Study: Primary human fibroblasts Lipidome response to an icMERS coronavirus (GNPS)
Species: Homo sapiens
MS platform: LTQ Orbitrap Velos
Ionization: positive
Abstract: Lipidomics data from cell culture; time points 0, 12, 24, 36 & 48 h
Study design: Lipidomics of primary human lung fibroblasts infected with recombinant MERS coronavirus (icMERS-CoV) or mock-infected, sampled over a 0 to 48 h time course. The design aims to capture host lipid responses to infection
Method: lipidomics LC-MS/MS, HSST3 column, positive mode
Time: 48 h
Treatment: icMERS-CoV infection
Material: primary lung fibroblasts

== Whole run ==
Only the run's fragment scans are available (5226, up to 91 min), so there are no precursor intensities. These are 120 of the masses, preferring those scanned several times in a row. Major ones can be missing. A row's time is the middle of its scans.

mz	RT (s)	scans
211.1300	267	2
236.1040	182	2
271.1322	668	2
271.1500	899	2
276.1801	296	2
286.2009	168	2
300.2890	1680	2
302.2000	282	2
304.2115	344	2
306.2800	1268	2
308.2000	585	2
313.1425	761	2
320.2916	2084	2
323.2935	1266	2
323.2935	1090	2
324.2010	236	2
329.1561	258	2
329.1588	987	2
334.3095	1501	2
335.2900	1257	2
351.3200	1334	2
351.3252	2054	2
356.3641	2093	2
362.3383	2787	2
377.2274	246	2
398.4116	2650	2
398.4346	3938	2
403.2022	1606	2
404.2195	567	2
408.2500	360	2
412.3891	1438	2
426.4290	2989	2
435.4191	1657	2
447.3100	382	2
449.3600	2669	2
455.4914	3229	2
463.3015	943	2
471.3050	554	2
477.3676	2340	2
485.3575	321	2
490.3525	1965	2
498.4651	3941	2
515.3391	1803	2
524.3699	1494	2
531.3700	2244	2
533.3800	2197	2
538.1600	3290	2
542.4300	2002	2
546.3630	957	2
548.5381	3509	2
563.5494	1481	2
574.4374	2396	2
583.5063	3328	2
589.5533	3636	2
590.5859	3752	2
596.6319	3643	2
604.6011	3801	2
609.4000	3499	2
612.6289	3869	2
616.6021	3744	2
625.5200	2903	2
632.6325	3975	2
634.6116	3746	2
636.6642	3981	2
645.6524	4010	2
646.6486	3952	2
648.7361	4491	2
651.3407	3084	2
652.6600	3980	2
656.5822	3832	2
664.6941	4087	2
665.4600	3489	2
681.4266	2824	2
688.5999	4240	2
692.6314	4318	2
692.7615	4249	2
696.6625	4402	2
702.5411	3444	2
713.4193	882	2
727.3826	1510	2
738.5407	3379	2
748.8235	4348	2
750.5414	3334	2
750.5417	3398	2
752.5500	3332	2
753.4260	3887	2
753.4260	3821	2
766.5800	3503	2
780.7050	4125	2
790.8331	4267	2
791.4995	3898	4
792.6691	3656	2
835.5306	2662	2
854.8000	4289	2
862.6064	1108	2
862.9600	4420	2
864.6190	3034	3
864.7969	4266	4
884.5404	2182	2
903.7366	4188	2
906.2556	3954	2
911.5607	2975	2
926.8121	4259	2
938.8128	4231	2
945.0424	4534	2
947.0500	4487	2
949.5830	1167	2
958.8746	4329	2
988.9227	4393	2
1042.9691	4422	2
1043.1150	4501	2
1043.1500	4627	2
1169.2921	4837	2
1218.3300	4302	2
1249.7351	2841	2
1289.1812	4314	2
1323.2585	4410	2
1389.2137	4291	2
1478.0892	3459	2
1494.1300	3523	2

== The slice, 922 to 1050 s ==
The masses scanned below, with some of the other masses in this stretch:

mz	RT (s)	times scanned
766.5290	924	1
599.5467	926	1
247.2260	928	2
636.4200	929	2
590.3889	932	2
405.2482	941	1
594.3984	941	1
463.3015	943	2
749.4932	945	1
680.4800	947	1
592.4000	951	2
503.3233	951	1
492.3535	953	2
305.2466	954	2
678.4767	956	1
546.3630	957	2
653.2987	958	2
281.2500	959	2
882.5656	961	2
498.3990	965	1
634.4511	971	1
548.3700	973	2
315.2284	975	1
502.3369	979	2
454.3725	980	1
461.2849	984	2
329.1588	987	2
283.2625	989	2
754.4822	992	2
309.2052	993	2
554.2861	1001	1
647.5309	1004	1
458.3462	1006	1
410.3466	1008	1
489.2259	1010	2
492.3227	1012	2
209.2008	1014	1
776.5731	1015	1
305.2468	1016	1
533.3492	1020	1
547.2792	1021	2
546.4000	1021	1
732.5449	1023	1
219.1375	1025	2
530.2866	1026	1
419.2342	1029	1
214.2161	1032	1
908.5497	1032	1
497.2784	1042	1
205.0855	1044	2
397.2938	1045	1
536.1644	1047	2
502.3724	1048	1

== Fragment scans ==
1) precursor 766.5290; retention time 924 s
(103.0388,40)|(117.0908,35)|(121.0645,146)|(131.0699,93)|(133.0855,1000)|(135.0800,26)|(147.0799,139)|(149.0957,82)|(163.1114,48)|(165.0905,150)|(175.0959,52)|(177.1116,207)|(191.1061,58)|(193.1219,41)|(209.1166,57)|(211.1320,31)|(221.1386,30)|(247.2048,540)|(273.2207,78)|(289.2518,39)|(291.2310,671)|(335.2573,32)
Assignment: [M+NH4]+ of C39H72O13; a weak lead is CCCCCCCCCc1ccc(OCCOCCOCCOCCOCCOCCOCCOCCOCCOCCOCCOCCO)cc1 or something close to it. Confidence 0.53. Class: Phenol ethers.
Peak formulas, by exact mass:
  103.0388 C4H7O3+
  121.0645 C8H9O+
  131.0699 C6H11O3+
  133.0855 C6H13O3+
  147.0799 C10H11O+
  149.0957 C10H13O+
  163.1114 C11H15O+
  165.0905 C10H13O2+
  175.0959 C8H15O4+
  177.1116 C8H17O4+
  191.1061 C12H15O2+
  193.1219 C12H17O2+
  209.1166 C12H17O3+
  247.2048 C17H27O+
  273.2207 C19H29O+
  291.2310 C19H31O2+
Ranked candidates for C39H72O13 [M+NH4]+:
  CCCCCCCCCc1ccc(OCCOCCOCCOCCOCCOCCOCCOCCOCCOCCOCCOCCO)cc1 0.25
  CCC(C)CCC(CC)c1ccc(OCCOCCOCCOCCOCCOCCOCCOCCOCCOCCOCCOCCO)cc1 0.04
  CCCCCCC(C)(C)c1ccc(OCCOCCOCCOCCOCCOCCOCCOCCOCCOCCOCCOCCO)cc1 0.03
  none of these 0.68

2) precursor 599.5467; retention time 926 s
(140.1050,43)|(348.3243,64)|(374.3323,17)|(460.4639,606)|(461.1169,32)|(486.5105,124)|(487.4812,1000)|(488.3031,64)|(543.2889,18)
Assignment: Ion formula probably C35H67N8+. A better scan would help confirm this.

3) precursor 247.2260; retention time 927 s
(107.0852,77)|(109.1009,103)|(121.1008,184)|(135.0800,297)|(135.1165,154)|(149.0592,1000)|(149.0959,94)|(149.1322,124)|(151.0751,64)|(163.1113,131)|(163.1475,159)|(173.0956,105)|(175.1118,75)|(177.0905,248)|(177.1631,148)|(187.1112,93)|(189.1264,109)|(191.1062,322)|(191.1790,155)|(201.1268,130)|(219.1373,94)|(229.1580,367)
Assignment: Ion formula probably C14H31O3+. The call may need more than this one scan.

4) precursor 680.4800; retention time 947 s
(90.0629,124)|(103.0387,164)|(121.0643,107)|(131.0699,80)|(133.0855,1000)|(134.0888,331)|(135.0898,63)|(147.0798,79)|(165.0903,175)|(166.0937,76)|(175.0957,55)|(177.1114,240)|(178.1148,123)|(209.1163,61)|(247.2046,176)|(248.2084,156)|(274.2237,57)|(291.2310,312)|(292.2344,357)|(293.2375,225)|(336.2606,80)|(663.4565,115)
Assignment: Neutral losses: NH3 to 663.4565. Fragments with one fitting formula: 103.0387 C4H7O3+.

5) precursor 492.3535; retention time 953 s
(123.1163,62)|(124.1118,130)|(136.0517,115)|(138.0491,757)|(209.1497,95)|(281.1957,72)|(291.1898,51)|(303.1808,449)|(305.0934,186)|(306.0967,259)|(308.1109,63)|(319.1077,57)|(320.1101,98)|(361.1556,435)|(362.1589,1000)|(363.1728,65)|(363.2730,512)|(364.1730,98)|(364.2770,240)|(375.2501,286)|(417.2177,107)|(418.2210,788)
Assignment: Fragments with one fitting formula: 124.1118 C8H14N+, 123.1163 C9H15+.

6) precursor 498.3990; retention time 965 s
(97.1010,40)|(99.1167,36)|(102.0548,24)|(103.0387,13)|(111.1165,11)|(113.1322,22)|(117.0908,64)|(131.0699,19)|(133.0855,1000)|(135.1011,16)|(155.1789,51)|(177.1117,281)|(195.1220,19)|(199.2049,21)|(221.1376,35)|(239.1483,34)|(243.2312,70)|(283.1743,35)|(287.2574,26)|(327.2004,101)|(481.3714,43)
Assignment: Likely formula C25H52O8 ([M+NH4]+, ion C25H56NO8+). Confidence 0.93. Class: Organooxygen compounds.
Peak formulas, by exact mass:
  117.0908 C6H13O2+
  133.0855 C6H13O3+
  155.1789 C11H23+
  177.1117 C8H17O4+
  243.2312 C15H31O2+
  327.2004 C14H31O8+
  481.3714 C25H53O8+
Ranked candidates for C25H52O8 [M+NH4]+:
  CCCCCCCCCCCOCCOCCOCCOCCOCCOCCOCCO 0.44
  none of these 0.56

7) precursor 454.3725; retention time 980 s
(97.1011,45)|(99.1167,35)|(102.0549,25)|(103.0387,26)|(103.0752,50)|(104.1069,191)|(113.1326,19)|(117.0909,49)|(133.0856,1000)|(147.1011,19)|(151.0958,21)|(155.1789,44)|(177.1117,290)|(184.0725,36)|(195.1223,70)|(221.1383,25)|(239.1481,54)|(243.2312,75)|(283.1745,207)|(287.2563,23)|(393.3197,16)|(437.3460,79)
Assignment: Likely formula C23H48O7 ([M+NH4]+, ion C23H52NO7+). Confidence 0.93. Class: Organooxygen compounds.
Peak formulas, by exact mass:
  97.1011 C7H13+
  103.0752 C5H11O2+
  117.0909 C6H13O2+
  133.0856 C6H13O3+
  155.1789 C11H23+
  177.1117 C8H17O4+
  195.1223 C8H19O5+
  239.1481 C10H23O6+
  243.2312 C15H31O2+
  283.1745 C12H27O7+
  437.3460 C23H49O7+
Ranked candidates for C23H48O7 [M+NH4]+:
  CCCCCCCCCCCOCCOCCOCCOCCOCCOCCO 0.45
  none of these 0.55

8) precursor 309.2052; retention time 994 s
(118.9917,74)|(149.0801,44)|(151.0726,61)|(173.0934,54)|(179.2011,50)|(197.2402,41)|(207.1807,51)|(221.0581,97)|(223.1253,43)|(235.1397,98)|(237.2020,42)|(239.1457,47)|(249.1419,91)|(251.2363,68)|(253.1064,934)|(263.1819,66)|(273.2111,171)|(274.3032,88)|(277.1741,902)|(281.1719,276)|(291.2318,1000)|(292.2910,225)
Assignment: The ion is C18H29O4+. A better scan would help confirm this. Much of the strong signal is not assigned to this ion.

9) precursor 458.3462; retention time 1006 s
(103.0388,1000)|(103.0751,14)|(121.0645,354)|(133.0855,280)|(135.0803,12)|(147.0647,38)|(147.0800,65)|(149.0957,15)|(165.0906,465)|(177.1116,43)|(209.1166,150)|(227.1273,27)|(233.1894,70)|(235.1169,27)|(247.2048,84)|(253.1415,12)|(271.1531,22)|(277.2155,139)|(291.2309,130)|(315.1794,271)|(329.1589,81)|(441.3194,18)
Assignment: [M+NH4]+ of C25H44O6; a weak lead is CCCCCCC(C)(C)c1ccc(OCCOCCOCCOCCOCCO)cc1 or something close to it. Confidence 0.51. Class: Benzene and substituted derivatives.
Peak formulas, by exact mass:
  103.0388 C4H7O3+
  121.0645 C8H9O+
  147.0800 C10H11O+
  165.0906 C10H13O2+
  209.1166 C12H17O3+
  233.1894 C16H25O+
  247.2048 C17H27O+
  315.1794 C16H27O6+
Ranked candidates for C25H44O6 [M+NH4]+:
  CCCCCCC(C)(C)c1ccc(OCCOCCOCCOCCOCCO)cc1 0.27
  CCCCCCCCCc1ccc(OCCOCCOCCOCCOCCO)cc1 0.16
  none of these 0.57

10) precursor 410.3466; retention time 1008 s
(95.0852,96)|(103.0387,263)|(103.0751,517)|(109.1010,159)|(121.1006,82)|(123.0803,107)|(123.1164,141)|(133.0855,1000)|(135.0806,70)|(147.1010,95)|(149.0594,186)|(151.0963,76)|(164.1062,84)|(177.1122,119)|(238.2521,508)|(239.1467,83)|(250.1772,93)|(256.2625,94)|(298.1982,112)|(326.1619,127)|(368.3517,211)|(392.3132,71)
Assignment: Fragments with one fitting formula: 135.0806 C9H11O+, 123.1164 C9H15+, 121.1006 C9H13+, 109.1010 C8H13+, 103.0387 C4H7O3+, 95.0852 C7H11+.

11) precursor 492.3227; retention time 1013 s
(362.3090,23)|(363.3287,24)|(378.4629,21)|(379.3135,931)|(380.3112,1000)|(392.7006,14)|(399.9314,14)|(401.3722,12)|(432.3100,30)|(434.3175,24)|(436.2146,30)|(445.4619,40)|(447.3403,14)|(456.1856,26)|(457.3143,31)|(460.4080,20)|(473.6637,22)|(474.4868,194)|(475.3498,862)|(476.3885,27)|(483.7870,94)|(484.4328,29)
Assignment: Ion formula probably C28H47NO4P+. Another ion of the same compound would help confirm this.

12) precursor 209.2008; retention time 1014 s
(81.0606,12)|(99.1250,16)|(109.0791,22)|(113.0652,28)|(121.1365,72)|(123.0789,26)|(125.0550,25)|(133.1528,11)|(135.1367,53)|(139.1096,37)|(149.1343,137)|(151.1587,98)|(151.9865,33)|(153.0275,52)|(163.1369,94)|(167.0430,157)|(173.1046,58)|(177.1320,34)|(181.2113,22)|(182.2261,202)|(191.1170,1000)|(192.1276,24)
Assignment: The ion is C13H25N2+. A better scan would help confirm this. Much of the strong signal is not assigned to this ion.

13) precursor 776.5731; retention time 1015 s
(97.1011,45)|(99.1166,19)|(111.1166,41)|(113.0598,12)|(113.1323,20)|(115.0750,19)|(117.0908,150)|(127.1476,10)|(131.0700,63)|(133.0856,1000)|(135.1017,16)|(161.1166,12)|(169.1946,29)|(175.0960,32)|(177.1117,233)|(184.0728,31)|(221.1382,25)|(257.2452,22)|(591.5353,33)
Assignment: [M+NH4]+ of C38H78O14; a weak lead is CCCCCCCCCCCCOCCOCCOCCOCCOCCOCCOCCOCCOCCOCCOCCOCCOCCO or something close to it. Confidence 0.52. Class: Organooxygen compounds.
Peak formulas, by exact mass:
  97.1011 C7H13+
  111.1166 C8H15+
  117.0908 C6H13O2+
  131.0700 C6H11O3+
  133.0856 C6H13O3+
  177.1117 C8H17O4+
Ranked candidates for C38H78O14 [M+NH4]+:
  CCCCCCCCCCCCOCCOCCOCCOCCOCCOCCOCCOCCOCCOCCOCCOCCOCCO 0.41
  none of these 0.59

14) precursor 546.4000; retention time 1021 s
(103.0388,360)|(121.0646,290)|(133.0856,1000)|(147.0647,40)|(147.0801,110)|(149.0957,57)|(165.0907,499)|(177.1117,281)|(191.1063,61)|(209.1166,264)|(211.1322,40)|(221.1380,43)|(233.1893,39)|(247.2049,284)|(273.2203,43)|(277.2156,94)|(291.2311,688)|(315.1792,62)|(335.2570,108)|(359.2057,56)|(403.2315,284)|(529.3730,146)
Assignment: [M+NH4]+ of C29H52O8; a weak lead is CCCCCCCCCc1ccc(OCCOCCOCCOCCOCCOCCOCCO)cc1 or something close to it. Confidence 0.51.
Peak formulas, by exact mass:
  103.0388 C4H7O3+
  121.0646 C8H9O+
  147.0801 C10H11O+
  149.0957 C10H13O+
  165.0907 C10H13O2+
  191.1063 C12H15O2+
  209.1166 C12H17O3+
  247.2049 C17H27O+
  273.2203 C19H29O+
  277.2156 C18H29O2+
  291.2311 C19H31O2+
  315.1792 C16H27O6+
  359.2057 C18H31O7+
  403.2315 C20H35O8+
  529.3730 C29H53O8+
Ranked candidates for C29H52O8 [M+NH4]+:
  CCCCCCCCCc1ccc(OCCOCCOCCOCCOCCOCCOCCO)cc1 0.13
  CCCCCCC(C)(C)c1ccc(OCCOCCOCCOCCOCCOCCOCCO)cc1 0.13
  none of these 0.74

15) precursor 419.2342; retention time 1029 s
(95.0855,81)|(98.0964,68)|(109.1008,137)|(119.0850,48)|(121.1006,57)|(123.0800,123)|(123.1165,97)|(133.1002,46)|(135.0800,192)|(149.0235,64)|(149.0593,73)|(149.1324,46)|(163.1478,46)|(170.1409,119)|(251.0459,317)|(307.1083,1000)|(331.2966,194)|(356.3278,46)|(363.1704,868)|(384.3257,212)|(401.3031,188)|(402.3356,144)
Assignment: Ion formula probably C24H36O4P+. Possibly formed in the source. Confidence 0.64.
Peak formulas, by exact mass:
  95.0855 C7H11+
  109.1008 C8H13+
  119.0850 C9H11+
  121.1006 C9H13+
  123.0800 C8H11O+
  123.1165 C9H15+
  133.1002 C10H13+
  135.0800 C9H11O+
  149.1324 C11H17+
  163.1478 C12H19+
  251.0459 C12H12O4P+
  307.1083 C16H20O4P+
  363.1704 C20H28O4P+

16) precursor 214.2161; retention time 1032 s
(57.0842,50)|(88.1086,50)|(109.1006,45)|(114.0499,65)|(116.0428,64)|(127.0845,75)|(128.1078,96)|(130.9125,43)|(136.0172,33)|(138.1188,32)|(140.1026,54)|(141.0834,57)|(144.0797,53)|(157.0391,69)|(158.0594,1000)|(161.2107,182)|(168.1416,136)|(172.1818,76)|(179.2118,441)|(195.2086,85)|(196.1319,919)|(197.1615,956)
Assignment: Ion formula probably C13H28NO+. A better scan would help confirm this. Much of the strong signal is not assigned to this ion.

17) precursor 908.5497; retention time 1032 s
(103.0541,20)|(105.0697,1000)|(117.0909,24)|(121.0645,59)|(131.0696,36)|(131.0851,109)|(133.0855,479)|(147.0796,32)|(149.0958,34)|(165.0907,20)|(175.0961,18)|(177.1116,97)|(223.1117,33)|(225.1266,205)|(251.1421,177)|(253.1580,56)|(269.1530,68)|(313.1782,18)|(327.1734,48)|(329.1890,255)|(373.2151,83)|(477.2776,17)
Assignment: Fragments with one fitting formula: 131.0851 C10H11+, 105.0697 C8H9+.

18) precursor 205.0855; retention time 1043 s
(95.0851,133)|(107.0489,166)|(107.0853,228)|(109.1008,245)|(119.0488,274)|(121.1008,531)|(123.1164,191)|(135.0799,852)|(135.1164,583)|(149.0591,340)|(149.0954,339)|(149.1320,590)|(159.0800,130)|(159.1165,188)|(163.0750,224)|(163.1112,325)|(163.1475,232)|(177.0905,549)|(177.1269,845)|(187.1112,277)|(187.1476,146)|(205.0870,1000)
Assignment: The ion is C12H13O3+.

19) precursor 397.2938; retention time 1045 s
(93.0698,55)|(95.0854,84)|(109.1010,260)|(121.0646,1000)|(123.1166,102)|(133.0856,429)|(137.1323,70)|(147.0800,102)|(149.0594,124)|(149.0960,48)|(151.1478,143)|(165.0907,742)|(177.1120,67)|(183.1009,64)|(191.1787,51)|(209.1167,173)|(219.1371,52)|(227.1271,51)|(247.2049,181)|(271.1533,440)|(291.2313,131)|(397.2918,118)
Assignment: [M+H]+ of C23H40O5; a weak lead is nonoxynol 4, CCCCCCCCCc1ccc(OCCOCCOCCOCCO)cc1 or something close to it. Confidence 0.51.
Peak formulas, by exact mass:
  93.0698 C7H9+
  95.0854 C7H11+
  109.1010 C8H13+
  121.0646 C8H9O+
  123.1166 C9H15+
  137.1323 C10H17+
  147.0800 C10H11O+
  149.0594 C9H9O2+
  149.0960 C10H13O+
  151.1478 C11H19+
  165.0907 C10H13O2+
  183.1009 C10H15O3+
  191.1787 C14H23+
  209.1167 C12H17O3+
  227.1271 C12H19O4+
  247.2049 C17H27O+
  271.1533 C14H23O5+
  291.2313 C19H31O2+
  397.2918 C23H41O5+ precursor
Ranked candidates for C23H40O5 [M+H]+:
  nonoxynol 4, CCCCCCCCCc1ccc(OCCOCCOCCOCCO)cc1 0.05
  CCCCCCC(C)(C)c1ccc(OCCOCCOCCOCCO)cc1 0.05
  none of these 0.90

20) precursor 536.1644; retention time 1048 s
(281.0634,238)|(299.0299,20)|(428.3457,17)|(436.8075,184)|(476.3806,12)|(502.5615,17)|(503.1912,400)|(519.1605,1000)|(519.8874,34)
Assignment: Reads as siloxane background ion. A better scan would help confirm this. Confidence 0.93.

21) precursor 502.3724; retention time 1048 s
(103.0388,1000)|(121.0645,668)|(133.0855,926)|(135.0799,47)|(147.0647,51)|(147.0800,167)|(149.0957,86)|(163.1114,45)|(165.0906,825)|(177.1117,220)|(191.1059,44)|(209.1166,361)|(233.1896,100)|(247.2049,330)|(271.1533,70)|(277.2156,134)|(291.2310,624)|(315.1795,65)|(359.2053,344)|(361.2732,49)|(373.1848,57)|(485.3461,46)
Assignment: [M+NH4]+ of C27H48O7; a weak lead is CCCCCCCCCc1ccc(OCCOCCOCCOCCOCCOCCO)cc1 or something close to it. Confidence 0.51.
Peak formulas, by exact mass:
  103.0388 C4H7O3+
  121.0645 C8H9O+
  135.0799 C9H11O+
  147.0647 C6H11O4+
  147.0800 C10H11O+
  149.0957 C10H13O+
  163.1114 C11H15O+
  165.0906 C10H13O2+
  191.1059 C12H15O2+
  209.1166 C12H17O3+
  233.1896 C16H25O+
  247.2049 C17H27O+
  271.1533 C14H23O5+
  315.1795 C16H27O6+
  359.2053 C18H31O7+
  485.3461 C27H49O7+
Ranked candidates for C27H48O7 [M+NH4]+:
  CCCCCCCCCc1ccc(OCCOCCOCCOCCOCCOCCO)cc1 0.12
  CCCCCCC(C)(C)c1ccc(OCCOCCOCCOCCOCCOCCO)cc1 0.09
  none of these 0.79

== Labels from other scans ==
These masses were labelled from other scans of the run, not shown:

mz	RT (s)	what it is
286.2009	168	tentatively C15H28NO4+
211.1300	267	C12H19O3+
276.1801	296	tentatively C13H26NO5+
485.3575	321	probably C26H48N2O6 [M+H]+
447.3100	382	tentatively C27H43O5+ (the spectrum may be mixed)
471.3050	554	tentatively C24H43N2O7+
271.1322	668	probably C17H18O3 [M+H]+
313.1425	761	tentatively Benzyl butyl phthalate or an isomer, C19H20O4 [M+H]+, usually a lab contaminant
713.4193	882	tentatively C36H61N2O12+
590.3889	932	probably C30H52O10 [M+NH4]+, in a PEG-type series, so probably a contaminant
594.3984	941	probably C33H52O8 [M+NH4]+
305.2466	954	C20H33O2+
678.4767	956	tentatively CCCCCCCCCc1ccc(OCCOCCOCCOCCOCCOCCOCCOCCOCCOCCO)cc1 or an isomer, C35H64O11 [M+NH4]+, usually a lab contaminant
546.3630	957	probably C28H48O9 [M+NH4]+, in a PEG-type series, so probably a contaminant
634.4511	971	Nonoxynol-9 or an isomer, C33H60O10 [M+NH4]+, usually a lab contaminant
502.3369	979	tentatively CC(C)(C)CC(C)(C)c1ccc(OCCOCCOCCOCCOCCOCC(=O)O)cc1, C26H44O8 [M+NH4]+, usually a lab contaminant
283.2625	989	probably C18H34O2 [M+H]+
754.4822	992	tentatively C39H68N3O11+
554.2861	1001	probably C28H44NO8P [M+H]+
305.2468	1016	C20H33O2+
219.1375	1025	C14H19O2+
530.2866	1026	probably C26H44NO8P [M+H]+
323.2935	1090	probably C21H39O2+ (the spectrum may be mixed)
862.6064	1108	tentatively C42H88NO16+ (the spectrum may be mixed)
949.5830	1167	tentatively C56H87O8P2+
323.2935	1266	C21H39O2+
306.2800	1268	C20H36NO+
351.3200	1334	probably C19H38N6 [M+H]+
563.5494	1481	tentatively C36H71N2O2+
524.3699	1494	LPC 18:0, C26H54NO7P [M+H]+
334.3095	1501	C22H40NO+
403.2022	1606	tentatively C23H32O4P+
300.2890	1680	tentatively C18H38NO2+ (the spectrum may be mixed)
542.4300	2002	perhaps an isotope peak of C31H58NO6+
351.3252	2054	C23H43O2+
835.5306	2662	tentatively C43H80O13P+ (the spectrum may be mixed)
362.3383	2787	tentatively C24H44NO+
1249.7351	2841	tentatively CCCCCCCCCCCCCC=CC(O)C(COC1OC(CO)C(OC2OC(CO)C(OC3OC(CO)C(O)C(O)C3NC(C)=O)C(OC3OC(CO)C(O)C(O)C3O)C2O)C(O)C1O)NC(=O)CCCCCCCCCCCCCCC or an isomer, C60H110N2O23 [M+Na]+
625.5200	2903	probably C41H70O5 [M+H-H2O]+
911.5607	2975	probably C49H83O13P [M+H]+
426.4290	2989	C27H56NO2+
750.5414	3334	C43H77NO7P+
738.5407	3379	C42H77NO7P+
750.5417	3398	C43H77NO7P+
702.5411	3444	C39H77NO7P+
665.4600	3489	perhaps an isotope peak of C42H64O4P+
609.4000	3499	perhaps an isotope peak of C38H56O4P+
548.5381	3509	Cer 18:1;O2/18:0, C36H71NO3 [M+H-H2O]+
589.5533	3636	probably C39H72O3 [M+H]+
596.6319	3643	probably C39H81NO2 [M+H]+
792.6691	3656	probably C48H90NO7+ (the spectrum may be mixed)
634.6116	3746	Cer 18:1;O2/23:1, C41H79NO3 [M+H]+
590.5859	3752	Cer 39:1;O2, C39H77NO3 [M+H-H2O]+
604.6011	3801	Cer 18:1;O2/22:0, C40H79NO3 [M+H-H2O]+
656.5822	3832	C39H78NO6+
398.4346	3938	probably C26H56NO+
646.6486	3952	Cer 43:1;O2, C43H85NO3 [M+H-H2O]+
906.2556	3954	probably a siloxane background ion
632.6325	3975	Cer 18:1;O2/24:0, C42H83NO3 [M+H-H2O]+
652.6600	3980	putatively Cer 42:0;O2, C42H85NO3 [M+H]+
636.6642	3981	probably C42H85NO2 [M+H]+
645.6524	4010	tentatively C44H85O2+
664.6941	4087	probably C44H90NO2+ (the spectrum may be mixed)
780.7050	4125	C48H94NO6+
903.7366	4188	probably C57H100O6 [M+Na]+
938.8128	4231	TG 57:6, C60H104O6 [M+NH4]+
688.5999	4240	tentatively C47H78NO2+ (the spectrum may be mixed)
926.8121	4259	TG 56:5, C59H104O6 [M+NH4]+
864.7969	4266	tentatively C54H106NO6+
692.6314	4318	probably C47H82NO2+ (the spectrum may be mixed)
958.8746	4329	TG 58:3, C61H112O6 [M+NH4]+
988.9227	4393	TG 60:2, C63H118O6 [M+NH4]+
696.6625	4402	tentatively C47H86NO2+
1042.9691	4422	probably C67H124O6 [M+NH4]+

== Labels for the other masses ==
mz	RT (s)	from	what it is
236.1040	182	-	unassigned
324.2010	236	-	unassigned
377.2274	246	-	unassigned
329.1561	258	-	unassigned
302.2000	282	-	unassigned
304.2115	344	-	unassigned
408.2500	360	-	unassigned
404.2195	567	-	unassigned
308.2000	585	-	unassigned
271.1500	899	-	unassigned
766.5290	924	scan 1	tentatively CCCCCCCCCc1ccc(OCCOCCOCCOCCOCCOCCOCCOCCOCCOCCOCCOCCO)cc1 or an isomer, C39H72O13 [M+NH4]+, usually a lab contaminant
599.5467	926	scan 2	tentatively C35H67N8+
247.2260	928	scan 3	tentatively C14H31O3+
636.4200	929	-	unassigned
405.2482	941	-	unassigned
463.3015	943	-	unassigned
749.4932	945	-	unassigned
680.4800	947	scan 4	unassigned
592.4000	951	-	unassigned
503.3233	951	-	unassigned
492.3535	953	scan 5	unassigned
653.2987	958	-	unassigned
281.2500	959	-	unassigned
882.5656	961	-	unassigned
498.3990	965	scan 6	probably C25H52O8 [M+NH4]+
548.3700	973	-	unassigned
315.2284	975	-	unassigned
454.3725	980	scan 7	probably C23H48O7 [M+NH4]+
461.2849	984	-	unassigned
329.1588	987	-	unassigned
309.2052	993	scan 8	probably C18H29O4+ (the spectrum may be mixed)
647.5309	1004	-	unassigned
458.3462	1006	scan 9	tentatively CCCCCCC(C)(C)c1ccc(OCCOCCOCCOCCOCCO)cc1 or an isomer, C25H44O6 [M+NH4]+, usually a lab contaminant
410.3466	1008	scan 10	unassigned
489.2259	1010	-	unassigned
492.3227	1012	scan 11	tentatively C28H47NO4P+
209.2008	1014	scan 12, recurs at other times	probably C13H25N2+ (the spectrum may be mixed) (perhaps background, or a peak's tail)
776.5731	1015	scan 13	tentatively CCCCCCCCCCCCOCCOCCOCCOCCOCCOCCOCCOCCOCCOCCOCCOCCOCCO or an isomer, C38H78O14 [M+NH4]+, usually a lab contaminant
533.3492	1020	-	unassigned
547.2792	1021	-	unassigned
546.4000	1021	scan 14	tentatively CCCCCCCCCc1ccc(OCCOCCOCCOCCOCCOCCOCCO)cc1 or an isomer, C29H52O8 [M+NH4]+, usually a lab contaminant
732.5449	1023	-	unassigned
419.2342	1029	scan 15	tentatively C24H36O4P+
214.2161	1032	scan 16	tentatively C13H28NO+ (the spectrum may be mixed)
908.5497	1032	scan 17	unassigned
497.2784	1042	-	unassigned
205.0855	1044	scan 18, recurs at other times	probably C12H13O3+ (perhaps background, or a peak's tail)
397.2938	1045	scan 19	tentatively nonoxynol 4 or an isomer, C23H40O5 [M+H]+, usually a lab contaminant
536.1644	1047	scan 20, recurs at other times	probably a siloxane background ion (perhaps background, or a peak's tail)
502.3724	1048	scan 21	tentatively CCCCCCCCCc1ccc(OCCOCCOCCOCCOCCOCCO)cc1 or an isomer, C27H48O7 [M+NH4]+, usually a lab contaminant
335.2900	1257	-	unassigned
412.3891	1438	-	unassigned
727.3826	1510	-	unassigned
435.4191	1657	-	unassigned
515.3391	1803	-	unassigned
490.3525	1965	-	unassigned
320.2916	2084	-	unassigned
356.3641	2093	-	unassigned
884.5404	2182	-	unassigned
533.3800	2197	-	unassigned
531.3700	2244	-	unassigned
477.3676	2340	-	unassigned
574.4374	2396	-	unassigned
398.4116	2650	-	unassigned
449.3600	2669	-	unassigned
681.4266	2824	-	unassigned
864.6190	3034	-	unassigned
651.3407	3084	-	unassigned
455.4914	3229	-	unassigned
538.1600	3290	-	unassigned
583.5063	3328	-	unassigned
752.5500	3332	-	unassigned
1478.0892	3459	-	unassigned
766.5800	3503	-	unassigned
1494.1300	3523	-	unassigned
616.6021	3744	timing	probably [M+H-H2O]+ of the molecule that gives 634.6116 (Cer 18:1;O2/23:1)
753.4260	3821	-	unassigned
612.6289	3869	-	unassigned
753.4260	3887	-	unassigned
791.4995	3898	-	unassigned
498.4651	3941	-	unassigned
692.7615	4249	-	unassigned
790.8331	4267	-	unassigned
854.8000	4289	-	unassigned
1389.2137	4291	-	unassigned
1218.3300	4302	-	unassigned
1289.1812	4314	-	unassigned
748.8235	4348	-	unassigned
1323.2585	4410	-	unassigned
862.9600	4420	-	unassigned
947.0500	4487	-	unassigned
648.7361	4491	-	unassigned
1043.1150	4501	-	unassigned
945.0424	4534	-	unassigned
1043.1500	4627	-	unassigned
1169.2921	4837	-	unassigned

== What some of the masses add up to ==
- At 3746 s, 2 masses probably come from one molecule, Cer 18:1;O2/23:1 (C41H79NO3): 634.6116 [M+H]+ and 616.6021 [M+H-H2O]+.